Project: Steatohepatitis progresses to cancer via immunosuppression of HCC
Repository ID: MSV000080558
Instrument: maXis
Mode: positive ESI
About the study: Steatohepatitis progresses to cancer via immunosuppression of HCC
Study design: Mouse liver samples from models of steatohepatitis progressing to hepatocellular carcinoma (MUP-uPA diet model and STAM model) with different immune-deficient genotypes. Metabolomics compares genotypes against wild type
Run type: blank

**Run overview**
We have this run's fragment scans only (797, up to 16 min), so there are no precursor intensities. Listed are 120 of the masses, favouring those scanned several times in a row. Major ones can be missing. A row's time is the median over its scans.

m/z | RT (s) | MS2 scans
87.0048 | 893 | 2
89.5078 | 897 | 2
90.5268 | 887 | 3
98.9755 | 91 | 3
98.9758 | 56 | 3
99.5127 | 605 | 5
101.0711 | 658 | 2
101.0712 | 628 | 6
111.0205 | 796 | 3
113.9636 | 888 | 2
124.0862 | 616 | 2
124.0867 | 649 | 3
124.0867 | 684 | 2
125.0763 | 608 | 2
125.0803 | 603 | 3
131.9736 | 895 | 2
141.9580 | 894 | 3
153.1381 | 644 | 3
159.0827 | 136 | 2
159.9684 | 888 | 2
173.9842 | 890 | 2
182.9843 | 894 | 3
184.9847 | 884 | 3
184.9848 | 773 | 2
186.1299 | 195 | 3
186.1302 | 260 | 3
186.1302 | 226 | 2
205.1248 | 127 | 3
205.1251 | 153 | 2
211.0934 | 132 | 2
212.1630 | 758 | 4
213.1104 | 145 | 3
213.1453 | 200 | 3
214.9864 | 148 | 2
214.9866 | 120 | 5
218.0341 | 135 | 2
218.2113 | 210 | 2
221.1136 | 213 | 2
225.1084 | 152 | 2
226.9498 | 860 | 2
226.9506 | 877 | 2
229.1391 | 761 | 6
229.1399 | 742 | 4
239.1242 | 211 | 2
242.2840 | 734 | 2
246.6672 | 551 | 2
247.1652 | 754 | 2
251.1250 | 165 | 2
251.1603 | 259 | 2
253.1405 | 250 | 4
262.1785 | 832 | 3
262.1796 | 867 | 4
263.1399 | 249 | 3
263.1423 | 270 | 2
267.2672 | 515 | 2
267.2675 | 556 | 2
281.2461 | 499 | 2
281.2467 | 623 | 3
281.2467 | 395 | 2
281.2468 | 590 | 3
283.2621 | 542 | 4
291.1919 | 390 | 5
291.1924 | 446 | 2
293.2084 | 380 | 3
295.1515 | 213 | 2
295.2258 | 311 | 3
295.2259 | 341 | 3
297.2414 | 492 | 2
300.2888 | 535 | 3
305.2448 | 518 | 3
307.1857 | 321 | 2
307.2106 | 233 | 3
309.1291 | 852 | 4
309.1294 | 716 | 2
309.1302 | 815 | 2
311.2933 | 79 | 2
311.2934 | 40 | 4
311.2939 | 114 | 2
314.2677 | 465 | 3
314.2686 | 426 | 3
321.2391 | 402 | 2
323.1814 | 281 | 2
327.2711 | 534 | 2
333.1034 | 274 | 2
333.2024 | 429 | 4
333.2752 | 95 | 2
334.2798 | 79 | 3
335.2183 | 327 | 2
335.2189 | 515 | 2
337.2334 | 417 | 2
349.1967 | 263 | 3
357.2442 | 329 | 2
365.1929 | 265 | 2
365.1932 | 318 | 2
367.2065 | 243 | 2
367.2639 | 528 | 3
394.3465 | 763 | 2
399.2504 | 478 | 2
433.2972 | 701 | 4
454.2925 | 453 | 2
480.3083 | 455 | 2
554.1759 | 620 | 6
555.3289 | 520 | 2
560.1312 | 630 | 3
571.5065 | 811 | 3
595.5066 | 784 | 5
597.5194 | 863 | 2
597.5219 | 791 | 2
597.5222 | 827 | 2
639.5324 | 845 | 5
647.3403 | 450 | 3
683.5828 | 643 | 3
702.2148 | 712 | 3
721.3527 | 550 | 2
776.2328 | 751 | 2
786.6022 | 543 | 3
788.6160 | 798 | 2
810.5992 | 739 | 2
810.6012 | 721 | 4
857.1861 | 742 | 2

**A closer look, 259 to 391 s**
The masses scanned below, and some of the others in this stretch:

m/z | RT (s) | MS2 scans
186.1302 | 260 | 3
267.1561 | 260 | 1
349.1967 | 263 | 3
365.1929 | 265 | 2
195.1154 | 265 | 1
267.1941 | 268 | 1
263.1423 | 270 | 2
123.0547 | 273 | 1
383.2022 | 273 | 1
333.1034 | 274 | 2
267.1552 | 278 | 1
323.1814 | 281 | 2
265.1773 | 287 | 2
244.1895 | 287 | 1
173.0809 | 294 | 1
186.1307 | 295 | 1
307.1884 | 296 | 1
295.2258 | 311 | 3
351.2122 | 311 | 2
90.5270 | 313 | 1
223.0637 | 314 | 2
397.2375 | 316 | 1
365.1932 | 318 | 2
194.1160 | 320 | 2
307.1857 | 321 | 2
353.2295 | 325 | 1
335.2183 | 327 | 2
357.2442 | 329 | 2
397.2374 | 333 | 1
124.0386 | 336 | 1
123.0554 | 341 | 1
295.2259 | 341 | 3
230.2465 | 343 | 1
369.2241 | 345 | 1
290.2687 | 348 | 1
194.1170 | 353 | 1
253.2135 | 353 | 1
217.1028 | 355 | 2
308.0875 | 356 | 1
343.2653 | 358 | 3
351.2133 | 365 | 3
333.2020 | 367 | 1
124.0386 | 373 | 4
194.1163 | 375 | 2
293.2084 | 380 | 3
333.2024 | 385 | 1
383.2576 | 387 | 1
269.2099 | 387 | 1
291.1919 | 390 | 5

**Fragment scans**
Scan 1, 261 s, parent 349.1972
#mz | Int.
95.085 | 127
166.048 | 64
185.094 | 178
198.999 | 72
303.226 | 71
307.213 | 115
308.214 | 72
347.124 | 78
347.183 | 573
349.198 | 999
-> Tentative composition C20H29O5+. This scan alone may not settle the call.

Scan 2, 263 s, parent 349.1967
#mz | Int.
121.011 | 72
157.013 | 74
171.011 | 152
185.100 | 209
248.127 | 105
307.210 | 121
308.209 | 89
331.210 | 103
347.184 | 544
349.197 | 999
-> Tentative composition C20H29O5+. This scan alone may not settle the call.

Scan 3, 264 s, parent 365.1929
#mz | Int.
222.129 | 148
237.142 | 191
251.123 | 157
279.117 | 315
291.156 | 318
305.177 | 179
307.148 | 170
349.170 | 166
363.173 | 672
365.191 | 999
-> Tentative formulas, best first: C15H29N2O8+, score 0.27. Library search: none.

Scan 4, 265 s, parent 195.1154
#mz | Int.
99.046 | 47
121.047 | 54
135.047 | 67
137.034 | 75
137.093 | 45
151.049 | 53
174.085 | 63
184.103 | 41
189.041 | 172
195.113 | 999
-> No confident formula. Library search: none.

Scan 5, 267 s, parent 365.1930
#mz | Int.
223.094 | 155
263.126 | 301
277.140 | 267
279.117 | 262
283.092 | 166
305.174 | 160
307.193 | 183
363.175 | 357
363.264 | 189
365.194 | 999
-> Neutral losses: C2H4O2 to 305.174. Tentative formulas, best first: C18H30NaO6+, score 0.09. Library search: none.

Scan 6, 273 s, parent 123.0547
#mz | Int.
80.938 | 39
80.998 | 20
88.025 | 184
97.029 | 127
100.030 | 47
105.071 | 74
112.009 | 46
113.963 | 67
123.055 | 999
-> Tentative composition C6H7N2O+. This scan alone may not settle the call.

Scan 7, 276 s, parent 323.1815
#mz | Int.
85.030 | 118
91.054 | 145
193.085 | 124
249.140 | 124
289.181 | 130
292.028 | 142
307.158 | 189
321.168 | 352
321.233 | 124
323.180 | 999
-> Small ions: 85.030 C4H5O2+. No confident formula. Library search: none.

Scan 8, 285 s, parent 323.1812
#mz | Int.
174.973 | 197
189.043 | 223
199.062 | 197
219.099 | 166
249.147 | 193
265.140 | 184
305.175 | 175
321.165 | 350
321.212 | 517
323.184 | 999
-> No confident formula. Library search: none.

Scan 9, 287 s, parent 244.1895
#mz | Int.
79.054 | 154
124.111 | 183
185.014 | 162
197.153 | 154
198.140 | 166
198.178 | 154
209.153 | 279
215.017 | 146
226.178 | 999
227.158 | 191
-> Tentative composition C13H26NO3+.
Peaks: 79.054: C6H7+; 124.111: C8H14N+; 197.153: C12H21O2+ (CH5NO lost); 209.153: C13H21O2+ (H2O + NH3 lost); 226.178: C13H24NO2+ (H2O lost)

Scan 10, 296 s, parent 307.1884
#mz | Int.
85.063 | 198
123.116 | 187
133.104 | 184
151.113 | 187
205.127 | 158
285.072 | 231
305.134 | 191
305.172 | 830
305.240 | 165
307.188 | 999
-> Small ions: 151.113 C10H15O+. No confident formula. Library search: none.

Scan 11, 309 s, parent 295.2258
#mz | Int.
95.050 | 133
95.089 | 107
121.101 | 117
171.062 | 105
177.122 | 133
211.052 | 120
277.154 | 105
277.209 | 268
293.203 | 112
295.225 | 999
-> Tentative composition C18H31O3+. This scan alone may not settle the call.

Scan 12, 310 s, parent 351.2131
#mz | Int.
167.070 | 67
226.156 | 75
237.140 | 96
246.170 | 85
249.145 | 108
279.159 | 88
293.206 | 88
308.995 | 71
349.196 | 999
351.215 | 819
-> Tentative composition C20H31O5+. This scan alone may not settle the call. Much of the strong signal is not assigned to this ion.

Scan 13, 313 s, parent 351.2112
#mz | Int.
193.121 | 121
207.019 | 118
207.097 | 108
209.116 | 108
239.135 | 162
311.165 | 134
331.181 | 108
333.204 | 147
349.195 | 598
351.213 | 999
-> Tentative formulas, best first: C15H31N2O7+, score 0.16. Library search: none.

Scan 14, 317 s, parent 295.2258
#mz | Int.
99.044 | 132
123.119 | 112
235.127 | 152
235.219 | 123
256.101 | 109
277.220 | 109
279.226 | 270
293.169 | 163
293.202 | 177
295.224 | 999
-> Tentative composition C18H31O3+.

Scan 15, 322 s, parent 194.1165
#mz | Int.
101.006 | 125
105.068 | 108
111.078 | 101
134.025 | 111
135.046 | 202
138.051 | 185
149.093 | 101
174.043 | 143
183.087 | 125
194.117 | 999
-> Tentative composition C11H16NO2+. This scan alone may not settle the call.

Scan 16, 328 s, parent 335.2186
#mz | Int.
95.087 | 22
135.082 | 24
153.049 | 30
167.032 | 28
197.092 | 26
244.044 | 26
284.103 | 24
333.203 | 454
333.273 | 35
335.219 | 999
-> Tentative composition C18H32NaO4+. This ion alone may not settle the call.

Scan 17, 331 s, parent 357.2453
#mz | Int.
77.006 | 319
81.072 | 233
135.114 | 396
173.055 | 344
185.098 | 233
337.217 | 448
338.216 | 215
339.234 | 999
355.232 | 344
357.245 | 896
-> Neutral losses: H2O to 339.234. No confident formula. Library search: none.

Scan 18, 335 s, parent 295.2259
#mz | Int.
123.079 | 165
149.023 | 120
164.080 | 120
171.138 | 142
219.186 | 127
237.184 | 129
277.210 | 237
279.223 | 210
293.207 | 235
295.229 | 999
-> Composition C18H31O3+; not identified further. This scan alone may not settle the call.

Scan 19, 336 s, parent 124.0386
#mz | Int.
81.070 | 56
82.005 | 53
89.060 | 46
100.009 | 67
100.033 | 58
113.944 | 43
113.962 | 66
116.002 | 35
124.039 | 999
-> Composition C6H6NO2+; not identified further. This scan alone may not settle the call.

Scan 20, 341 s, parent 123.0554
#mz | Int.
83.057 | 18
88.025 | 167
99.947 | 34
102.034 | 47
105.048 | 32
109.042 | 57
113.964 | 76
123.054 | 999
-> Likely formula C6H6N2O ([M+H]+, ion C6H7N2O+).

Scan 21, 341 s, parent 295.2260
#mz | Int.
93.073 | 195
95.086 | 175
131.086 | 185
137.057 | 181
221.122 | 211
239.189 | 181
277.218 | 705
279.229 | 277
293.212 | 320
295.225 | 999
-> Composition C18H31O3+; not identified further.

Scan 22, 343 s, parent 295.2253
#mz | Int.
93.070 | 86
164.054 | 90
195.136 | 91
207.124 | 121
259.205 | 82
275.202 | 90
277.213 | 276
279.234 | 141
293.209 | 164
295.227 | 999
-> Tentative composition C18H31O3+.

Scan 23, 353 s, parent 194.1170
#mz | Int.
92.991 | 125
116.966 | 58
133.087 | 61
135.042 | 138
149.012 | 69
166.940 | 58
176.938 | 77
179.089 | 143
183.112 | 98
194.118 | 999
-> Tentative composition C11H16NO2+. This scan alone may not settle the call.

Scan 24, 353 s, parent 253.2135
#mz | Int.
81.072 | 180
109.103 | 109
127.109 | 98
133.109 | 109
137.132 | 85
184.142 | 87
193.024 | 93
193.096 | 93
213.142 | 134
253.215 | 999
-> Possibly a dimer of the ion at 127.109. No confident formula. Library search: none.

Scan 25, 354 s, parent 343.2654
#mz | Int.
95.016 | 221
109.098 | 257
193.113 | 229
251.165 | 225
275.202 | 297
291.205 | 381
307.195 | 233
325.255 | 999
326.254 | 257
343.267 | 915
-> Neutral losses: H2O to 325.255, C5H8 to 275.202. No confident formula. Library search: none.

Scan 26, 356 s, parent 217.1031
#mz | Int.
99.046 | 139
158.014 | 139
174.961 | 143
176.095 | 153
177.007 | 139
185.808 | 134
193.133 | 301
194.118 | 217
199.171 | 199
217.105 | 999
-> No confident formula. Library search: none.

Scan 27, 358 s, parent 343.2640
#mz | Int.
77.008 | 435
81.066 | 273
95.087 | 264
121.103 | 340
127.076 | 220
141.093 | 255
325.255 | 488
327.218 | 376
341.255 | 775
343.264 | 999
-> Neutral losses: H2O to 325.255. Small ions: 121.103 C9H13+, 95.087 C7H11+. No confident formula. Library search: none.

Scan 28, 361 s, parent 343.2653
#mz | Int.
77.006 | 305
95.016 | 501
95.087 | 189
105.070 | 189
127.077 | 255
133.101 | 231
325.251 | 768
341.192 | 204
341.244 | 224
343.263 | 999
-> Small ions: 127.077 C7H11O2+, 105.070 C8H9+, 95.087 C7H11+. No confident formula. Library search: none.

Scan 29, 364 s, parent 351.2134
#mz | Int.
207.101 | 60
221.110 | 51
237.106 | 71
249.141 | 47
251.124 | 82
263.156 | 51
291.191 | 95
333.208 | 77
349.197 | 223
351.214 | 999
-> Tentative composition C20H31O5+. The call may need more than this one scan.

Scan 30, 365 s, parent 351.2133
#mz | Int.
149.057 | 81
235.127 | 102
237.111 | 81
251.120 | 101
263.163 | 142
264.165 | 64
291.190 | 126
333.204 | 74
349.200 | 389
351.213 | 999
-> Neutral losses: H2O to 333.204, C2H4O2 to 291.190. No confident formula. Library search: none.

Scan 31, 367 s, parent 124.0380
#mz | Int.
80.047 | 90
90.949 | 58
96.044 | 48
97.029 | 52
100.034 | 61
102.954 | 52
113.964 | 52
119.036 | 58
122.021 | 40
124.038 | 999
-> Composition C6H6NO2+; not identified further. This scan alone may not settle the call.

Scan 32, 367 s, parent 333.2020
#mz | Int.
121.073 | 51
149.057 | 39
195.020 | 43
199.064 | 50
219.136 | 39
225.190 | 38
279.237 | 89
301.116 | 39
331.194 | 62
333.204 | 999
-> Tentative composition C20H29O4+. This scan alone may not settle the call.

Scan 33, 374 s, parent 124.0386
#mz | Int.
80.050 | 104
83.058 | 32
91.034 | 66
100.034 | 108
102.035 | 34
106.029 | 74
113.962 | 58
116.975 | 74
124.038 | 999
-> Tentative composition C6H6NO2+.

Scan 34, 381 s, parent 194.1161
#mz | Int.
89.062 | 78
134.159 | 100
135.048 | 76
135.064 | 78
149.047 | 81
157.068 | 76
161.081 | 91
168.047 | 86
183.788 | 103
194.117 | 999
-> Composition C11H16NO2+; not identified further. This scan alone may not settle the call.

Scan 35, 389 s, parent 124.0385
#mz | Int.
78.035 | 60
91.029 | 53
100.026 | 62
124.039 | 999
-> Tentative composition C6H6NO2+.

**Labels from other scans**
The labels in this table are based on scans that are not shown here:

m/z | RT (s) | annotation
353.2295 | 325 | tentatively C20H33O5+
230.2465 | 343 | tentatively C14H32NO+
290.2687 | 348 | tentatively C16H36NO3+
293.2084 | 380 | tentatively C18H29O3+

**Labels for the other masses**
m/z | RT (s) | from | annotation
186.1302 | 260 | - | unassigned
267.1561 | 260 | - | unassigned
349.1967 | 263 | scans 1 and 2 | tentatively C20H29O5+
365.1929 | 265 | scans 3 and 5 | unassigned
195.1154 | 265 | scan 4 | unassigned
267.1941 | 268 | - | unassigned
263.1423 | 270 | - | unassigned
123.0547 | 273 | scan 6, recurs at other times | tentatively C6H7N2O+ (perhaps background, or a peak's tail)
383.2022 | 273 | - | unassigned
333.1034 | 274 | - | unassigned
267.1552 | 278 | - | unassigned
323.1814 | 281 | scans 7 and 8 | unassigned
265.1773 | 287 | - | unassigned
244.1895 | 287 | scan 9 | tentatively C13H26NO3+
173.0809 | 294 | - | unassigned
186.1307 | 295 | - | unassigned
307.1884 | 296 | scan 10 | unassigned
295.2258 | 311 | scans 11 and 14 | tentatively C18H31O3+
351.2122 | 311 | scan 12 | tentatively C20H31O5+ (the spectrum may be mixed)
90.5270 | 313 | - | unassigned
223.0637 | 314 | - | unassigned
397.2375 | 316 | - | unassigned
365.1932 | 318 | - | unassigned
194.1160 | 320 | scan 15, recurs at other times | tentatively C11H16NO2+ (perhaps background, or a peak's tail)
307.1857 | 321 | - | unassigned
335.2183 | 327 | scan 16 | tentatively C18H32NaO4+
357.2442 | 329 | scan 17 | unassigned
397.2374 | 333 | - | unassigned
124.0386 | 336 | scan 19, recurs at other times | probably C6H6NO2+ (perhaps background, or a peak's tail)
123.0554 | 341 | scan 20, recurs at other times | probably C6H6N2O [M+H]+ (perhaps background, or a peak's tail)
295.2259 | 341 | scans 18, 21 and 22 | probably C18H31O3+
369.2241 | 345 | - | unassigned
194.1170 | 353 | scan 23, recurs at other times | tentatively C11H16NO2+ (perhaps background, or a peak's tail)
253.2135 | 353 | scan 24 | unassigned
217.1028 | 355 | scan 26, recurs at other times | unassigned (perhaps background, or a peak's tail)
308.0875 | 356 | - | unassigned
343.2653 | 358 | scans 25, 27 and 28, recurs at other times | unassigned (perhaps background, or a peak's tail)
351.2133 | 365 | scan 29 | tentatively C20H31O5+
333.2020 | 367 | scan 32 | tentatively C20H29O4+
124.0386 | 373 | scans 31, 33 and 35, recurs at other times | probably C6H6NO2+ (perhaps background, or a peak's tail)
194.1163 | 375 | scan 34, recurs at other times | probably C11H16NO2+ (perhaps background, or a peak's tail)
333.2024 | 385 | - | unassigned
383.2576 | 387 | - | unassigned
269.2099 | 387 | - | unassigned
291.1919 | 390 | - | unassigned